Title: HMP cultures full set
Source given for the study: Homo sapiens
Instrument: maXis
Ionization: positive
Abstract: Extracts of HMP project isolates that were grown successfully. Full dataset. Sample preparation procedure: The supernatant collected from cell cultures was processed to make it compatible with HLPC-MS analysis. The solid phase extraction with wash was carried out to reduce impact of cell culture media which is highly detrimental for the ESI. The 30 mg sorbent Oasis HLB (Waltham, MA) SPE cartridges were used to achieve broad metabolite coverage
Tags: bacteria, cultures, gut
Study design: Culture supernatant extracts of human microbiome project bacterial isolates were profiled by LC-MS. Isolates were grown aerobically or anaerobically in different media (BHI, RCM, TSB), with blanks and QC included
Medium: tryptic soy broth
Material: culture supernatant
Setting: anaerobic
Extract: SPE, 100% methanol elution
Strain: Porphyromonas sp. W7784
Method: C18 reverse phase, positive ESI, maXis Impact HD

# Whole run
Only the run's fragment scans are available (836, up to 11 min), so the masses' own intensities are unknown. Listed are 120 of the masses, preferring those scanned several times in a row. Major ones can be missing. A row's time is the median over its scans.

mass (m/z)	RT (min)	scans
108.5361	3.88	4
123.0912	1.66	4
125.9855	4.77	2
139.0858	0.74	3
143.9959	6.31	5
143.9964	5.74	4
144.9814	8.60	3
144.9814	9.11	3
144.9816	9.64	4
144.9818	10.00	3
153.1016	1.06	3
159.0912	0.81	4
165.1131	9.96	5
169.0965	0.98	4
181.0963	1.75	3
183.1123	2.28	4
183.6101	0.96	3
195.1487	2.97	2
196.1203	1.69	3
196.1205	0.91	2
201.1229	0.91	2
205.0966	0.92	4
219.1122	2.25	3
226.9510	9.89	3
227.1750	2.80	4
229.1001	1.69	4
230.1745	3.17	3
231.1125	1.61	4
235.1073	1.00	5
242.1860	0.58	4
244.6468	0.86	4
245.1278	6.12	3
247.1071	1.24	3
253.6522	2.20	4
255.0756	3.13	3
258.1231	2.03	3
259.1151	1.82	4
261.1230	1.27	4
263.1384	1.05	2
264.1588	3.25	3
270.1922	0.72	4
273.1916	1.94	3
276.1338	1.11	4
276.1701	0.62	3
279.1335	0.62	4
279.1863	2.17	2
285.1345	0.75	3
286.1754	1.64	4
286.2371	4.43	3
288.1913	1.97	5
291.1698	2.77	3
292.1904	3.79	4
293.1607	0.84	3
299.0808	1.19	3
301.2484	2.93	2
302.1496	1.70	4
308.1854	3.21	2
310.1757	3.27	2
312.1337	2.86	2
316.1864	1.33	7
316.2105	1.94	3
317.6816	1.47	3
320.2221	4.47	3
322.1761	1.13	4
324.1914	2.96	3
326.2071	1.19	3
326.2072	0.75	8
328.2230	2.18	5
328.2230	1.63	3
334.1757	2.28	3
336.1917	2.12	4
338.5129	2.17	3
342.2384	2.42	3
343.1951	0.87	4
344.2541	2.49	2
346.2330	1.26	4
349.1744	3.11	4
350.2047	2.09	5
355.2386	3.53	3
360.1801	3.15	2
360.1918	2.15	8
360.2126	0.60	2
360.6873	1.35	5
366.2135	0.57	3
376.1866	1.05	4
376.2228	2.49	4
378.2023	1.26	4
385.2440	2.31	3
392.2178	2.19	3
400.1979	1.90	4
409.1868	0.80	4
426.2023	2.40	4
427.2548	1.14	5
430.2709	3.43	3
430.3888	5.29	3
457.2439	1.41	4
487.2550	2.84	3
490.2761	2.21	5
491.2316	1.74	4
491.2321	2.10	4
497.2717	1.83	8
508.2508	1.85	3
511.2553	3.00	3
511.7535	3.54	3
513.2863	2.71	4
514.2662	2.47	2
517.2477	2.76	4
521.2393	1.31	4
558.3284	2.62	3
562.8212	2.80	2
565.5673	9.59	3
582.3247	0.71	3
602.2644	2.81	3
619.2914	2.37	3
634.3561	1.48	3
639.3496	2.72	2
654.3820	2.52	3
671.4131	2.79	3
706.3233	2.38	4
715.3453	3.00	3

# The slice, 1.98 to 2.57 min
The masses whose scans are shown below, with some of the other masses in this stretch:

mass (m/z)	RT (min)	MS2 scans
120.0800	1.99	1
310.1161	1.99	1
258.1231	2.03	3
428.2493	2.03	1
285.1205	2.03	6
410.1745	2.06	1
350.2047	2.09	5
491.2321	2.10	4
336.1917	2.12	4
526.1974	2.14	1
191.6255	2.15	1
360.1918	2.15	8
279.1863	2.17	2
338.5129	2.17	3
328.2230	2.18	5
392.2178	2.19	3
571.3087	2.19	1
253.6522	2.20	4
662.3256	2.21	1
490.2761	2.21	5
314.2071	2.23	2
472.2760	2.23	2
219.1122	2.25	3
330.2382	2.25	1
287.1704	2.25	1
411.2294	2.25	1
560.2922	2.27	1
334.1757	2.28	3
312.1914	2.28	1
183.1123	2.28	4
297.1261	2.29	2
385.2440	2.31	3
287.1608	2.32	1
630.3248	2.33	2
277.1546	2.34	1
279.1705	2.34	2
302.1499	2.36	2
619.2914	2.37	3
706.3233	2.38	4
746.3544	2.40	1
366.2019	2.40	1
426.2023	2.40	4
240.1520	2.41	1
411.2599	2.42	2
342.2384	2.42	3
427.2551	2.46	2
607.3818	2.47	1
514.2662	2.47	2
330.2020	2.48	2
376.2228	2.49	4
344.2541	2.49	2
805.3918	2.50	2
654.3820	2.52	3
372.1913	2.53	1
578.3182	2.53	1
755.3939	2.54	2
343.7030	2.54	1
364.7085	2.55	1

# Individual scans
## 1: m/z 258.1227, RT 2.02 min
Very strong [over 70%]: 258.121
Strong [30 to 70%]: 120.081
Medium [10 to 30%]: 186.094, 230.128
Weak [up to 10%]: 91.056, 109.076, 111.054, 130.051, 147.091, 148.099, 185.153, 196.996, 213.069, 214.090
Ion C14H16N3O2+, likely [M+H]+ of C14H15N3O2; structure open. This scan alone may not settle the call. Estimated probability 0.77.
Peaks: 109.076: C6H9N2+; 111.054: C5H7N2O+; 130.051: C8H6N2+•; 147.091: C9H11N2+; 148.099: C9H12N2+•; 230.128: C13H16N3O+ (loss of CO); 258.121: C14H16N3O2+ (precursor)

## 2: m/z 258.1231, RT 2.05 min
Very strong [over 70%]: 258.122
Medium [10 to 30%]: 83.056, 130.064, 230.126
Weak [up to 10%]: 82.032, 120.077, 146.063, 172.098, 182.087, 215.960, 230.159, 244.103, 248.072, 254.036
Ion C14H16N3O2+, likely [M+H]+ of C14H15N3O2; structure open.

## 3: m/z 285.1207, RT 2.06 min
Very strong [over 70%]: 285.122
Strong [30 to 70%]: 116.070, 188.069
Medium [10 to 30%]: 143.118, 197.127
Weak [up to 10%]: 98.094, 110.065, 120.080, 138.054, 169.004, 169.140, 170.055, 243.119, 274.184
Fragments with one fitting formula: 143.118 C7H15N2O+, 116.070 C5H10NO2+. Formula: undetermined. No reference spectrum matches.

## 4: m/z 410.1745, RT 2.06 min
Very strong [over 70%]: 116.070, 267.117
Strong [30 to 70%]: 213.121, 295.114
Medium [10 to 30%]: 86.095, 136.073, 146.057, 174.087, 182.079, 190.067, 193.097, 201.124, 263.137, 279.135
Fragments with one fitting formula: 116.070 C5H10NO2+, 86.095 C5H12N+. Formula candidates: C19H28N3O5S+ 0.15. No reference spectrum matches.

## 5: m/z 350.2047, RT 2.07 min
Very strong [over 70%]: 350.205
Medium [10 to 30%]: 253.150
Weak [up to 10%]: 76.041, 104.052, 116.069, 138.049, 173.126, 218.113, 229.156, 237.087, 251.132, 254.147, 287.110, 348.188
Tentative composition C16H29N3NaO4+.

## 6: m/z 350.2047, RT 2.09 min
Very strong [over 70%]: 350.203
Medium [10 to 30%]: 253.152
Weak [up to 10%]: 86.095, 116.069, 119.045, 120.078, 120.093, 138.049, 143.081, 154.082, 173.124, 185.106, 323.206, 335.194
Fragments with one fitting formula: 116.069 C5H10NO2+. Formula: undetermined. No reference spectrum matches.

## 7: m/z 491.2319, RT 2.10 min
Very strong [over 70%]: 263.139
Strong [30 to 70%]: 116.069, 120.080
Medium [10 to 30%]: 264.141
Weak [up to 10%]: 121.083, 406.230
Ion C24H35N4O5S+, likely [M+H]+ of C24H34N4O5S; structure open. Estimated probability 0.98. Class: Polypeptides.
Peaks: 116.069: C5H10NO2+; 263.139: C14H19N2O3+
Possible structures for C24H34N4O5S [M+H]+ (probability): 15% CSCCC(NC(=O)C1CCCN1)C(=O)NC(Cc1ccccc1)C(=O)N1CCCC1C(=O)O (in silico); 85% none of these

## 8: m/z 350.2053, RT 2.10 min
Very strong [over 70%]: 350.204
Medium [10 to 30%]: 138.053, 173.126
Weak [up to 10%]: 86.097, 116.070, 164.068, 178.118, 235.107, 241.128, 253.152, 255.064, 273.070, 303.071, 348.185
Tentative composition C18H28N3O4+. This scan alone may not settle the call.

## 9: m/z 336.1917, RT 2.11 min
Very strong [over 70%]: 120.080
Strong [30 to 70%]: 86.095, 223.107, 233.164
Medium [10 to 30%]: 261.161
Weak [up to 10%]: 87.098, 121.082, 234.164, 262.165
Tentatively Leu-Phe-Gly, CC(C)CC(N)C(=O)NC(Cc1ccccc1)C(=O)NCC(=O)O or a related isomer (C17H25N3O4, [M+H]+). Estimated probability 0.52. Class: Polypeptides.
Peaks: 86.095: C5H12N+; 223.107: C11H15N2O3+; 233.164: C14H21N2O+
Possible structures for C17H25N3O4 [M+H]+ (probability): 38% Leu-Phe-Gly, CC(C)CC(N)C(=O)NC(Cc1ccccc1)C(=O)NCC(=O)O; 7% Ile-Phe-Gly, CCC(C)C(N)C(=O)NC(Cc1ccccc1)C(=O)NCC(=O)O; 55% none of these

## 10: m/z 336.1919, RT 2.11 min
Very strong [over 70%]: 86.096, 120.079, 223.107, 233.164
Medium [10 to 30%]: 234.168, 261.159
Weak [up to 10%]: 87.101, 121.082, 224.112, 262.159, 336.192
Tentatively Leu-Phe-Gly, CC(C)CC(N)C(=O)NC(Cc1ccccc1)C(=O)NCC(=O)O or a related isomer (C17H25N3O4, [M+H]+). Estimated probability 0.52.
Peaks: 86.096: C5H12N+; 223.107: C11H15N2O3+; 233.164: C14H21N2O+; 261.159: C15H21N2O2+ (loss of C2H5NO2); 336.192: C17H26N3O4+ (precursor)
Possible structures for C17H25N3O4 [M+H]+ (probability): 38% Leu-Phe-Gly, CC(C)CC(N)C(=O)NC(Cc1ccccc1)C(=O)NCC(=O)O; 7% Ile-Phe-Gly, CCC(C)C(N)C(=O)NC(Cc1ccccc1)C(=O)NCC(=O)O; 55% none of these

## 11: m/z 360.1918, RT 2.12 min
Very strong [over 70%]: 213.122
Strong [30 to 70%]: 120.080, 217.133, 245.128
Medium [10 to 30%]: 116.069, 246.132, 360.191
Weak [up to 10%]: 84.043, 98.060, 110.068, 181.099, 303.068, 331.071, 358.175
Likely Phe-Pro-Pro, NC(Cc1ccccc1)C(=O)N1CCCC1C(=O)N1CCCC1C(=O)O or a close isomer (C19H25N3O4, [M+H]+). Estimated probability 0.72. Class: Polypeptides.
Peaks: 84.043: C4H6NO+; 98.060: C5H8NO+; 116.069: C5H10NO2+; 213.122: C10H17N2O3+; 217.133: C13H17N2O+; 245.128: C14H17N2O2+; 360.191: C19H26N3O4+ (precursor)

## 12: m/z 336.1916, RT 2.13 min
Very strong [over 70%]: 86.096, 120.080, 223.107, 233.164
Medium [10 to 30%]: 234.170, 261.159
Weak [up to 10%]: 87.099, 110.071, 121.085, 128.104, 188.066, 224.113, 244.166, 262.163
Tentatively Leu-Phe-Gly, CC(C)CC(N)C(=O)NC(Cc1ccccc1)C(=O)NCC(=O)O or a related isomer (C17H25N3O4, [M+H]+). Estimated probability 0.52. Class: Polypeptides.
Peaks: 86.096: C5H12N+; 110.071: C5H8N3+; 188.066: C6H10N3O4+; 223.107: C11H15N2O3+; 233.164: C14H21N2O+; 261.159: C15H21N2O2+ (loss of C2H5NO2)
Possible structures for C17H25N3O4 [M+H]+ (probability): 38% Leu-Phe-Gly, CC(C)CC(N)C(=O)NC(Cc1ccccc1)C(=O)NCC(=O)O; 7% Ile-Phe-Gly, CCC(C)C(N)C(=O)NC(Cc1ccccc1)C(=O)NCC(=O)O; 55% none of these

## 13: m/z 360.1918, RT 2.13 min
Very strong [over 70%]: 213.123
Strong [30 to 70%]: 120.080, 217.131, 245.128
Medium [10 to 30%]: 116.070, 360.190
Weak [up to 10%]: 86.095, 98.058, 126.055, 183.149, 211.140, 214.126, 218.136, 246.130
Likely Phe-Pro-Pro, NC(Cc1ccccc1)C(=O)N1CCCC1C(=O)N1CCCC1C(=O)O or a close isomer (C19H25N3O4, [M+H]+). Estimated probability 0.73. Class: Polypeptides.
Peaks: 86.095: C5H12N+; 98.058: C5H8NO+; 116.070: C5H10NO2+; 126.055: C6H8NO2+; 183.149: C10H19N2O+; 213.123: C10H17N2O3+; 217.131: C13H17N2O+; 245.128: C14H17N2O2+; 360.190: C19H26N3O4+ (precursor)

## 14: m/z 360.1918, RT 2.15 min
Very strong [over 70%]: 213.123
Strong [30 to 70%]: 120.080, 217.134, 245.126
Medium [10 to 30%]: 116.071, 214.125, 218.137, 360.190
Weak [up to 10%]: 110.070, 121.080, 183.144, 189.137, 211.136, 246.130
Likely Phe-Pro-Pro, NC(Cc1ccccc1)C(=O)N1CCCC1C(=O)N1CCCC1C(=O)O or a close isomer (C19H25N3O4, [M+H]+). Estimated probability 0.73. Class: Polypeptides.
Peaks: 110.070: C5H8N3+; 116.071: C5H10NO2+; 213.123: C10H17N2O3+; 217.134: C13H17N2O+; 245.126: C14H17N2O2+; 360.190: C19H26N3O4+ (precursor)

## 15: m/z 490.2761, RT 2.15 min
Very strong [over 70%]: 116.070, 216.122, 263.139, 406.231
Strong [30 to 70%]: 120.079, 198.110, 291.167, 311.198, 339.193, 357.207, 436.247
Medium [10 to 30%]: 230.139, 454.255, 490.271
Tentative composition C22H40N3O9+. Estimated probability 0.56.
Peaks: 116.070: C5H10NO2+; 198.110: C10H16NO3+; 216.122: C10H18NO4+; 230.139: C11H20NO4+; 263.139: C14H19N2O3+; 311.198: C21H27O2+; 339.193: C20H25N3O2+•; 406.231: C21H32N3O5+; 454.255: C22H36N3O7+ (loss of 2 H2O); 490.271: C22H40N3O9+ (precursor)

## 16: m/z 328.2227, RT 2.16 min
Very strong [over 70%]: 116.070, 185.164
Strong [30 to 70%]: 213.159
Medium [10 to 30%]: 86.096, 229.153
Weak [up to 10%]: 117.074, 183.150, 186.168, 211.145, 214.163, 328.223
Ion C16H30N3O4+, likely [M+H]+ of C16H29N3O4; structure open. Estimated probability 0.97. Class: Carboxylic acids and derivatives.
Peaks: 86.096: C5H12N+; 116.070: C5H10NO2+; 185.164: C10H21N2O+; 211.145: C11H19N2O2+; 213.159: C11H21N2O2+; 229.153: C11H21N2O3+ (loss of C5H9NO); 328.223: C16H30N3O4+ (precursor)
Possible structures for C16H29N3O4 [M+H]+ (probability): 10% Ile-Val-Pro, CCC(C)C(N)C(=O)NC(C(=O)N1CCCC1C(=O)O)C(C)C; 8% Val-Ile-Pro, CCC(C)C(NC(=O)C(N)C(C)C)C(=O)N1CCCC1C(=O)O; 6% Leu-Val-Pro, CC(C)CC(N)C(=O)NC(C(=O)N1CCCC1C(=O)O)C(C)C; 4% Val-Leu-Pro, CC(C)CC(NC(=O)C(N)C(C)C)C(=O)N1CCCC1C(=O)O; 72% none of these

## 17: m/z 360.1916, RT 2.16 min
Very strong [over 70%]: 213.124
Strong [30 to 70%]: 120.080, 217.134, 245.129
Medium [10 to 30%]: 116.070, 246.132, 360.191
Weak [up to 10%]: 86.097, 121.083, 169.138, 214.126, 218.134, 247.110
Likely Phe-Pro-Pro, NC(Cc1ccccc1)C(=O)N1CCCC1C(=O)N1CCCC1C(=O)O or a close isomer (C19H25N3O4, [M+H]+). Estimated probability 0.74. Class: Polypeptides.
Peaks: 86.097: C5H12N+; 116.070: C5H10NO2+; 213.124: C10H17N2O3+; 245.129: C14H17N2O2+; 247.110: C18H15O+; 360.191: C19H26N3O4+ (precursor)

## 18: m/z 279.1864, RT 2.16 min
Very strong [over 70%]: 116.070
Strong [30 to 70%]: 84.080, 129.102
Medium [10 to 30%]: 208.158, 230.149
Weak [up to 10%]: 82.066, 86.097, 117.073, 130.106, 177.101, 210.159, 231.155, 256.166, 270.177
Tentative composition C19H23N2+. This scan alone may not settle the call. Much of the strong signal is not assigned to this ion.

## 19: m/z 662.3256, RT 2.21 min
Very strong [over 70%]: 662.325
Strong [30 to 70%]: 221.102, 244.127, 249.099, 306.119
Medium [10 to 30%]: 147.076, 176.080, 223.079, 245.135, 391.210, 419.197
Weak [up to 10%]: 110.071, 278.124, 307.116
Ion C29H44N9O9+, likely [M+H]+ of C29H43N9O9; structure open. Estimated probability 0.93. Class: Polypeptides.
Peaks: 110.071: C5H8N3+; 147.076: C5H11N2O3+; 176.080: C9H10N3O+; 245.135: C8H17N6O3+; 662.325: C29H44N9O9+ (precursor)
Possible structures for C29H43N9O9 [M+H]+ (probability): 12% CC(C)CC(NC(=O)CNC(=O)C(Cc1cnc[nH]1)NC(=O)C1CCC(=O)N1)C(=O)N1CCCC1C(=O)NC(CCC(N)=O)C(=O)O (in silico); 9% CCC(C)C(NC(=O)CNC(=O)C(Cc1cnc[nH]1)NC(=O)C1CCC(=O)N1)C(=O)N1CCCC1C(=O)NC(CCC(N)=O)C(=O)O (in silico); 79% none of these

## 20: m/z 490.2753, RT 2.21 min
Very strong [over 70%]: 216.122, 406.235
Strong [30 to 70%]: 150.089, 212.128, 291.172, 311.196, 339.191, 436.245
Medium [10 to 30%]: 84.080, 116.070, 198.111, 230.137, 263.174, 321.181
Ion C22H40N3O9+, likely [M+H]+ of C22H39N3O9; structure open. Estimated probability 0.89.
Peaks: 84.080: C5H10N+; 116.070: C5H10NO2+; 150.089: C9H12NO+; 198.111: C10H16NO3+; 212.128: C11H18NO3+; 216.122: C10H18NO4+; 230.137: C11H20NO4+; 263.174: C15H23N2O2+; 311.196: C16H27N2O4+; 339.191: C17H27N2O5+; 406.235: C21H32N3O5+

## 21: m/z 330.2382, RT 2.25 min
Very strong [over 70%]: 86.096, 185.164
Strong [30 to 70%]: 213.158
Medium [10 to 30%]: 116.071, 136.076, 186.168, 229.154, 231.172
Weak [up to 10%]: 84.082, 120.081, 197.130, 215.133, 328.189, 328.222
Tentatively Ile-Val-Val, CCC(C)C(N)C(=O)NC(C(=O)NC(C(=O)O)C(C)C)C(C)C or a related isomer (C16H31N3O4, [M+H]+). Estimated probability 0.51.
Peaks: 86.096: C5H12N+; 116.071: C5H10NO2+; 185.164: C10H21N2O+; 197.130: C15H17+; 213.158: C11H21N2O2+; 229.154: C11H21N2O3+; 231.172: C14H21N3+•
Possible structures for C16H31N3O4 [M+H]+ (probability): 8% Ile-Val-Val, CCC(C)C(N)C(=O)NC(C(=O)NC(C(=O)O)C(C)C)C(C)C; 6% Leu-Val-Val, CC(C)CC(N)C(=O)NC(C(=O)NC(C(=O)O)C(C)C)C(C)C; 86% none of these

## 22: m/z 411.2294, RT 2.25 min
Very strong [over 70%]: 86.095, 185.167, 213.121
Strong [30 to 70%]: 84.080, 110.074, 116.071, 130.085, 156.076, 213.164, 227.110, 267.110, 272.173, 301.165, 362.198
Fragments with one fitting formula: 116.071 C5H10NO2+, 86.095 C5H12N+, 84.080 C5H10N+. Formula: undetermined. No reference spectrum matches.

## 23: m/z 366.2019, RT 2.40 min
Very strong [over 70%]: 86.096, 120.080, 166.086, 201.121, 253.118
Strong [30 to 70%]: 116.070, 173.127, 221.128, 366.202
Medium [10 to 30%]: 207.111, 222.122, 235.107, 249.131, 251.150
Tentative composition C18H28N3O5+. Estimated probability 0.66.
Peaks: 86.096: C5H12N+; 116.070: C5H10NO2+; 166.086: C9H12NO2+; 173.127: C8H17N2O2+; 201.121: C9H17N2O3+; 207.111: C11H15N2O2+; 221.128: C12H17N2O2+; 222.122: C11H16N3O2+; 235.107: C12H15N2O3+; 251.150: C14H21NO3+•; 253.118: C12H17N2O4+; 366.202: C18H28N3O5+ (precursor)
Possible structures for C18H27N3O5 [M+H]+ (probability): 19% Leu-Ser-Phe, CC(C)CC(N)C(=O)NC(CO)C(=O)NC(Cc1ccccc1)C(=O)O; 15% Ser-Leu-Phe, CC(C)CC(NC(=O)C(N)CO)C(=O)NC(Cc1ccccc1)C(=O)O; 10% Ile-Ser-Phe, CCC(C)C(N)C(=O)NC(CO)C(=O)NC(Cc1ccccc1)C(=O)O; 6% Ser-Ile-Phe, CCC(C)C(NC(=O)C(N)CO)C(=O)NC(Cc1ccccc1)C(=O)O; 4% CC(C)CC(NC(=O)C(O)CN)C(=O)NC(Cc1ccccc1)C(=O)O; 46% none of these

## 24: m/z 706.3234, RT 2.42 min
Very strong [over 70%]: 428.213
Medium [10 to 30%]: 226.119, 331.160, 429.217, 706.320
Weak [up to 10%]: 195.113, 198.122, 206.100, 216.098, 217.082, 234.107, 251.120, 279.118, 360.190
Ion C32H48N7O9S+, likely [M+H]+ of C32H47N7O9S; structure open. Estimated probability 0.94. Class: Polypeptides.
Peaks: 195.113: C10H15N2O2+; 206.100: C8H16NO5+; 251.120: C13H19N2OS+; 331.160: C13H23N4O6+; 706.320: C32H48N7O9S+ (precursor)
Possible structures for C32H47N7O9S [M+H]+ (probability): 19% CSCCC(N)C(=O)NC(Cc1ccccc1)C(=O)N1CCCC1C(=O)N1CCCC1C(=O)NC(CCC(N)=O)C(=O)NC(CO)C(=O)O (in silico); 81% none of these

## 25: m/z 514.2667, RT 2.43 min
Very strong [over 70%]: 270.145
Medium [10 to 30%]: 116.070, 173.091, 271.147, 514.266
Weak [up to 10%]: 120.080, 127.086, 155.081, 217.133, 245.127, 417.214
Ion C26H36N5O6+, likely [M+H]+ of C26H35N5O6; structure open. Estimated probability 0.96. Class: Polypeptides.
Peaks: 116.070: C5H10NO2+; 155.081: C7H11N2O2+; 173.091: C7H13N2O3+; 217.133: C13H17N2O+; 245.127: C14H17N2O2+; 270.145: C12H20N3O4+; 514.266: C26H36N5O6+ (precursor)
Possible structures for C26H35N5O6 [M+H]+ (probability): 22% O=C(NC(Cc1ccccc1)C(=O)N1CCCC1C(=O)NCC(=O)N1CCCC1C(=O)O)C1CCCN1 (in silico); 78% none of these

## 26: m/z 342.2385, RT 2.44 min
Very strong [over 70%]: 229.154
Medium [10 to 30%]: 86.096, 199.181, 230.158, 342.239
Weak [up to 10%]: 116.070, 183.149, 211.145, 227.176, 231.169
Level 3: C17H31N3O4 | [M+H]+ | diprotin A or isomer | CCC(C)C(N)C(=O)N1CCCC1C(=O)NC(C(=O)O)C(C)CC. Belongs to Carboxylic acids and derivatives.
Peaks: 86.096: C5H12N+; 183.149: C10H19N2O+; 229.154: C11H21N2O3+; 342.239: C17H32N3O4+ (precursor)

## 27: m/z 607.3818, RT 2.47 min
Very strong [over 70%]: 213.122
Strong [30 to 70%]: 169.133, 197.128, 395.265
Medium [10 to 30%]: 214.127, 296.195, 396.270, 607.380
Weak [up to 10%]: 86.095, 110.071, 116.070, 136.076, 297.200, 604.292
Tentatively CC(C)C(NC(=O)C1CCCN1)C(=O)NC(C(=O)NC(C(=O)N1CCCC1C(=O)N1CCCC1C(=O)O)C(C)C)C(C)C or a related isomer (C30H50N6O7, [M+H]+). Estimated probability 0.61. Class: Polypeptides.
Peaks: 86.095: C5H12N+; 110.071: C5H8N3+; 116.070: C5H10NO2+; 136.076: C8H10NO+; 169.133: C9H17N2O+; 197.128: C10H17N2O2+; 213.122: C10H17N2O3+; 296.195: C15H26N3O3+; 607.380: C30H51N6O7+ (precursor)

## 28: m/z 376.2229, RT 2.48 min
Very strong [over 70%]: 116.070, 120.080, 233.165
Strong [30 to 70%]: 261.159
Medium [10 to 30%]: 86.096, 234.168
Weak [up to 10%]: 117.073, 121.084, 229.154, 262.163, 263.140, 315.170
The ion is C20H30N3O4+. Estimated probability 1.00. Class: Carboxylic acids and derivatives.
Peaks: 86.096: C5H12N+; 116.070: C5H10NO2+; 229.154: C11H21N2O3+; 233.165: C14H21N2O+; 261.159: C15H21N2O2+; 315.170: C18H23N2O3+ (loss of C2H7NO)

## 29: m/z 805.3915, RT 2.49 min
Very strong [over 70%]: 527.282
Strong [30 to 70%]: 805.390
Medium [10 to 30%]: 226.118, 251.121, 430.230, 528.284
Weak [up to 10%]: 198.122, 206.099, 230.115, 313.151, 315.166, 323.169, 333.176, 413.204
Ion C37H57N8O10S+, likely [M+H]+ of C37H56N8O10S; structure open. Estimated probability 0.89.
Peaks: 198.122: C9H16N3O2+; 226.118: C10H16N3O3+; 230.115: C10H12N7+; 805.390: C37H57N8O10S+ (precursor)
Possible structures for C37H56N8O10S [M+H]+ (probability): 19% CSCCC(N)C(=O)NC(Cc1ccccc1)C(=O)N1CCCC1C(=O)N1CCCC1C(=O)NC(CCC(N)=O)C(=O)NC(CO)C(=O)NC(C(=O)O)C(C)C (in silico); 81% none of these

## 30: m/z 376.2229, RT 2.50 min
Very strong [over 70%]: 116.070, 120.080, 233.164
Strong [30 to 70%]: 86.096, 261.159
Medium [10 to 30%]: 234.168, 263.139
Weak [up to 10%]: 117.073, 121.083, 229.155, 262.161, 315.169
The ion is C20H30N3O4+. Estimated probability 1.00. Class: Carboxylic acids and derivatives.
Peaks: 86.096: C5H12N+; 116.070: C5H10NO2+; 229.155: C11H21N2O3+; 233.164: C14H21N2O+; 261.159: C15H21N2O2+; 263.139: C14H19N2O3+; 315.169: C18H23N2O3+ (loss of C2H7NO)

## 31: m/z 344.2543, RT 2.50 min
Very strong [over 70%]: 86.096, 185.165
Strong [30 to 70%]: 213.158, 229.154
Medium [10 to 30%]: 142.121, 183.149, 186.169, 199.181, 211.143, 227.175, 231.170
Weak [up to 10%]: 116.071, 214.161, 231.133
Ion C17H34N3O4+, likely [M+H]+ of C17H33N3O4; structure open. Estimated probability 0.98.
Peaks: 86.096: C5H12N+; 116.071: C5H10NO2+; 142.121: C8H16NO+; 183.149: C10H19N2O+; 185.165: C10H21N2O+; 199.181: C11H23N2O+; 211.143: C11H19N2O2+; 213.158: C11H21N2O2+; 227.175: C12H23N2O2+; 229.154: C11H21N2O3+; 231.133: C10H19N2O4+; 231.170: C11H23N2O3+

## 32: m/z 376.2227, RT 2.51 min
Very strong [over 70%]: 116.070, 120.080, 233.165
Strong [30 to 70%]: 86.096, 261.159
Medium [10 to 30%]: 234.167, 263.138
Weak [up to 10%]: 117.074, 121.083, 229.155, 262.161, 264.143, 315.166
The ion is C20H30N3O4+. Estimated probability 1.00.
Peaks: 86.096: C5H12N+; 116.070: C5H10NO2+; 229.155: C11H21N2O3+; 233.165: C14H21N2O+; 261.159: C15H21N2O2+; 263.138: C14H19N2O3+

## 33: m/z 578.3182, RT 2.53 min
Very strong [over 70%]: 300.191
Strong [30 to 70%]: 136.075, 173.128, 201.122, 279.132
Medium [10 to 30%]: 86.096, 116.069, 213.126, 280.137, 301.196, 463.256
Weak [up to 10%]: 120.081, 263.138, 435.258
Ion C28H44N5O8+, likely [M+H]+ of C28H43N5O8; structure open. Estimated probability 0.87. Class: Carboxylic acids and derivatives.
Peaks: 86.096: C5H12N+; 136.075: C8H10NO+; 173.128: C8H17N2O2+; 201.122: C9H17N2O3+; 213.126: C15H17O+; 263.138: C14H19N2O3+; 279.132: C14H19N2O4+; 300.191: C14H26N3O4+; 435.258: C22H35N4O5+
Possible structures for C28H43N5O8 [M+H]+ (probability): 10% CC(C)CC(NC(=O)C(N)CO)C(=O)NC(C(=O)NC(Cc1ccc(O)cc1)C(=O)N1CCCC1C(=O)O)C(C)C (in silico); 90% none of these

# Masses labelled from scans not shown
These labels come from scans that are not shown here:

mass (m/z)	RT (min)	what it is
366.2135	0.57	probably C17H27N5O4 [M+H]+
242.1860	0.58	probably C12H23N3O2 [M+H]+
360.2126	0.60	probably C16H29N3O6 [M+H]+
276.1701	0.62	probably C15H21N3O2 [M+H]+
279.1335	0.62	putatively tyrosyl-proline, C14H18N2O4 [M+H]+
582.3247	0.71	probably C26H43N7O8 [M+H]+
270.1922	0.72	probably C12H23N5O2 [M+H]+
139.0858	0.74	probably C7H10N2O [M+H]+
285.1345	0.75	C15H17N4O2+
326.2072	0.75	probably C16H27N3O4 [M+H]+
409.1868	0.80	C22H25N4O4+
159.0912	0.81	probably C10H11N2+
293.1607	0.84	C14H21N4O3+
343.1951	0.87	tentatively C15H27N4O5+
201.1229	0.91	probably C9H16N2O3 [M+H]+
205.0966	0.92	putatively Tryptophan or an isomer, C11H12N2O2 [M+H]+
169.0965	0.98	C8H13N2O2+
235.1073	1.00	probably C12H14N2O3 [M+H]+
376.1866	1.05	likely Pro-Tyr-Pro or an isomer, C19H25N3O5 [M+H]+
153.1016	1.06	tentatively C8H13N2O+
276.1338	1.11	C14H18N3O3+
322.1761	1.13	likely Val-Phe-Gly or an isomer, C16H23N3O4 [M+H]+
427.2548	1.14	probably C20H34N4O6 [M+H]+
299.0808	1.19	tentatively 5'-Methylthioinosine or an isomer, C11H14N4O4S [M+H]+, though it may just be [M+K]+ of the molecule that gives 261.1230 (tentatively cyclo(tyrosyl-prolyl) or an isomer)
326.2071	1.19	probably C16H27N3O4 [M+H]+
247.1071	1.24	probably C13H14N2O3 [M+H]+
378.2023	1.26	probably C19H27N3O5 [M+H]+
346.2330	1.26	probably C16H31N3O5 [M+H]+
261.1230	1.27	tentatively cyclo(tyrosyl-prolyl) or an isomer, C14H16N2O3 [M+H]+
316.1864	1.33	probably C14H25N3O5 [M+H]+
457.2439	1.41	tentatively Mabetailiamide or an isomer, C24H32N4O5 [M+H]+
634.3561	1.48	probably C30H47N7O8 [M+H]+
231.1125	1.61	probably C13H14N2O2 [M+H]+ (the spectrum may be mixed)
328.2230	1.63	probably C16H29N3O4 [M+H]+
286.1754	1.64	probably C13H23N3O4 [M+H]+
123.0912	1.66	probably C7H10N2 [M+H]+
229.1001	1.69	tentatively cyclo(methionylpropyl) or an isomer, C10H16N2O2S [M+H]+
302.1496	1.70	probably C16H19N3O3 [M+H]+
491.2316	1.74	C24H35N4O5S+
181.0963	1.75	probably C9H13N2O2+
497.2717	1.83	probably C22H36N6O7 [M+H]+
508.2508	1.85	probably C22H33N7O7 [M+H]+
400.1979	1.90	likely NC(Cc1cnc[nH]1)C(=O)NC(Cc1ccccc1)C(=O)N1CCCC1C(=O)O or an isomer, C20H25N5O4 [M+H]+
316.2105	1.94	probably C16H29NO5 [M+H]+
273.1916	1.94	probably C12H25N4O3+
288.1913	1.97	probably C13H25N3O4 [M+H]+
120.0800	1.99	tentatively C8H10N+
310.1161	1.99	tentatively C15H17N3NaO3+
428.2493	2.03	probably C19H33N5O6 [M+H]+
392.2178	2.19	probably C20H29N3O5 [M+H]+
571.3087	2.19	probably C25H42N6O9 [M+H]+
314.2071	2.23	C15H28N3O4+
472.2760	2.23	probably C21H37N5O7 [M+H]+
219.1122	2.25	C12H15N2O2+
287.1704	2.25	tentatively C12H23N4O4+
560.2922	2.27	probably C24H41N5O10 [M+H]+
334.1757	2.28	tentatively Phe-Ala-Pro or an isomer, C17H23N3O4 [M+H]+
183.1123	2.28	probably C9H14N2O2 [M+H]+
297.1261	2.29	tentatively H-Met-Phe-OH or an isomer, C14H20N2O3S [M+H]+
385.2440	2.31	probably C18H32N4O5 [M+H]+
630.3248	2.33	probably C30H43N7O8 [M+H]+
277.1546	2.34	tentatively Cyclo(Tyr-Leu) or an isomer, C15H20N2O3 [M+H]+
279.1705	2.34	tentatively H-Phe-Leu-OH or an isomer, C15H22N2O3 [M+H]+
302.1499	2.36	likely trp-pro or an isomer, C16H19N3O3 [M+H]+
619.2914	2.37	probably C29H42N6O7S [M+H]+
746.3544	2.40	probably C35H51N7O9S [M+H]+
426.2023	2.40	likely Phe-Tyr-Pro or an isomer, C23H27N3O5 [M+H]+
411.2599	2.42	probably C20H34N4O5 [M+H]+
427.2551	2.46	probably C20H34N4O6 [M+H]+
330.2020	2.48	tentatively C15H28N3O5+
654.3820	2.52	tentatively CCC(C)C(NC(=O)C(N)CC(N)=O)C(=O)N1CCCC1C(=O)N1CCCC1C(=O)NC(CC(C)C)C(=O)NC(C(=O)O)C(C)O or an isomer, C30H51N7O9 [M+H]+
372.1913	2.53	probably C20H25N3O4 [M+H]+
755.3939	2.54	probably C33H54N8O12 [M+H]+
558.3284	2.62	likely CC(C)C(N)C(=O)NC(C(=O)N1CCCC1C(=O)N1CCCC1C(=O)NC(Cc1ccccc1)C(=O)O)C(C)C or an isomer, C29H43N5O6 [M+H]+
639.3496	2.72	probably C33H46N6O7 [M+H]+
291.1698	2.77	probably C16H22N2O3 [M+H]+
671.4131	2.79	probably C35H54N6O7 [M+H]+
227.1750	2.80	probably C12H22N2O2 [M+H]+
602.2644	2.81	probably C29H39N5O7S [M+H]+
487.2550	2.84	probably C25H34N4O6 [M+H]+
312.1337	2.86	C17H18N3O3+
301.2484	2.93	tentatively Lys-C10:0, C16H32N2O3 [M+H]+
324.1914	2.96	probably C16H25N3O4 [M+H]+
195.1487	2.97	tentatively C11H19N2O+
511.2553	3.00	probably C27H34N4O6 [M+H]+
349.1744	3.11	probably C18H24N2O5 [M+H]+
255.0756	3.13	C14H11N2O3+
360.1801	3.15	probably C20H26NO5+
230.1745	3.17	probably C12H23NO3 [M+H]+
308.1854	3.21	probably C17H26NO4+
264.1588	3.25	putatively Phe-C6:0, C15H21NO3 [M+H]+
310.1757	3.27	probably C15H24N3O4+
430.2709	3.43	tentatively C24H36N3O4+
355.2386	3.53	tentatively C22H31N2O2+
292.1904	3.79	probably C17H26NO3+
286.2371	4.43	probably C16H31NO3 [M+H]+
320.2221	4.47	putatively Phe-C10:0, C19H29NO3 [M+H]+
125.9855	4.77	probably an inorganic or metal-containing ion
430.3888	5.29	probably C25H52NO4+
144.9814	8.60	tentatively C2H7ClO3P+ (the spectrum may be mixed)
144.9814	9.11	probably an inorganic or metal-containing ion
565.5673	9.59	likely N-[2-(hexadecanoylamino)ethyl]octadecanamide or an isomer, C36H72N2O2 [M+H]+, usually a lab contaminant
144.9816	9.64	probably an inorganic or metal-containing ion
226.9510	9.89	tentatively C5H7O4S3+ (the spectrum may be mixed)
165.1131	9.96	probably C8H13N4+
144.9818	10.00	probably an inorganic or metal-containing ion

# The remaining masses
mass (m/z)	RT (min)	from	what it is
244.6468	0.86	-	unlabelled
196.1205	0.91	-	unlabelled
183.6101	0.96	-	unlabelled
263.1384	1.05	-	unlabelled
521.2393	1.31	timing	probably [2M+H]+ of the molecule that gives 261.1230 (tentatively cyclo(tyrosyl-prolyl) or an isomer)
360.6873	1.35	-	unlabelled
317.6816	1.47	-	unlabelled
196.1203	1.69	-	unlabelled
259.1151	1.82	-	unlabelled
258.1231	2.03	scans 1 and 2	probably C14H15N3O2 [M+H]+
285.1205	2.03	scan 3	unlabelled
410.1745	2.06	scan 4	unlabelled
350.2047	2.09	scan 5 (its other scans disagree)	tentatively C16H29N3NaO4+
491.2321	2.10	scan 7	probably C24H34N4O5S [M+H]+
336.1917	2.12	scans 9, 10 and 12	tentatively Leu-Phe-Gly or an isomer, C17H25N3O4 [M+H]+
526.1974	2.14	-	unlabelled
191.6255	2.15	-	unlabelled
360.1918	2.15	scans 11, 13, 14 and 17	likely Phe-Pro-Pro or an isomer, C19H25N3O4 [M+H]+
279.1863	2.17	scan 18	tentatively C19H23N2+ (the spectrum may be mixed)
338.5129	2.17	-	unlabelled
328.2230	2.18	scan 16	probably C16H29N3O4 [M+H]+
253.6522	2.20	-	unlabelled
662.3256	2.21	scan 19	probably C29H43N9O9 [M+H]+
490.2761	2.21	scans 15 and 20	probably C22H39N3O9 [M+H]+
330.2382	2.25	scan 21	tentatively Ile-Val-Val or an isomer, C16H31N3O4 [M+H]+
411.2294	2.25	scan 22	unlabelled
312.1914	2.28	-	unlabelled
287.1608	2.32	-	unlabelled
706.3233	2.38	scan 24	probably C32H47N7O9S [M+H]+
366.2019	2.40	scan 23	tentatively C18H28N3O5+
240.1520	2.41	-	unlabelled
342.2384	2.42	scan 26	tentatively diprotin A or an isomer, C17H31N3O4 [M+H]+
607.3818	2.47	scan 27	tentatively CC(C)C(NC(=O)C1CCCN1)C(=O)NC(C(=O)NC(C(=O)N1CCCC1C(=O)N1CCCC1C(=O)O)C(C)C)C(C)C or an isomer, C30H50N6O7 [M+H]+
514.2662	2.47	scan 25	probably C26H35N5O6 [M+H]+
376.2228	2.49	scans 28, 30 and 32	C20H30N3O4+
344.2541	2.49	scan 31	probably C17H33N3O4 [M+H]+
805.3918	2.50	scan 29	probably C37H56N8O10S [M+H]+
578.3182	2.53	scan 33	probably C28H43N5O8 [M+H]+
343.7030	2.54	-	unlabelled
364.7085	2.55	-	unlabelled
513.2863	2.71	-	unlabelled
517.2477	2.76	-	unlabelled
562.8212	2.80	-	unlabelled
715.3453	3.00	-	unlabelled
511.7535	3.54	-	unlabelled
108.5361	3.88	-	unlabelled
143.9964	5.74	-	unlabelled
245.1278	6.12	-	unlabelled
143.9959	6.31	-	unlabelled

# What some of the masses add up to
- At 1.27 min, 2 masses probably come from one molecule, tentatively cyclo(tyrosyl-prolyl) or an isomer (C14H16N2O3): 261.1230 [M+H]+ and 521.2393 [2M+H]+.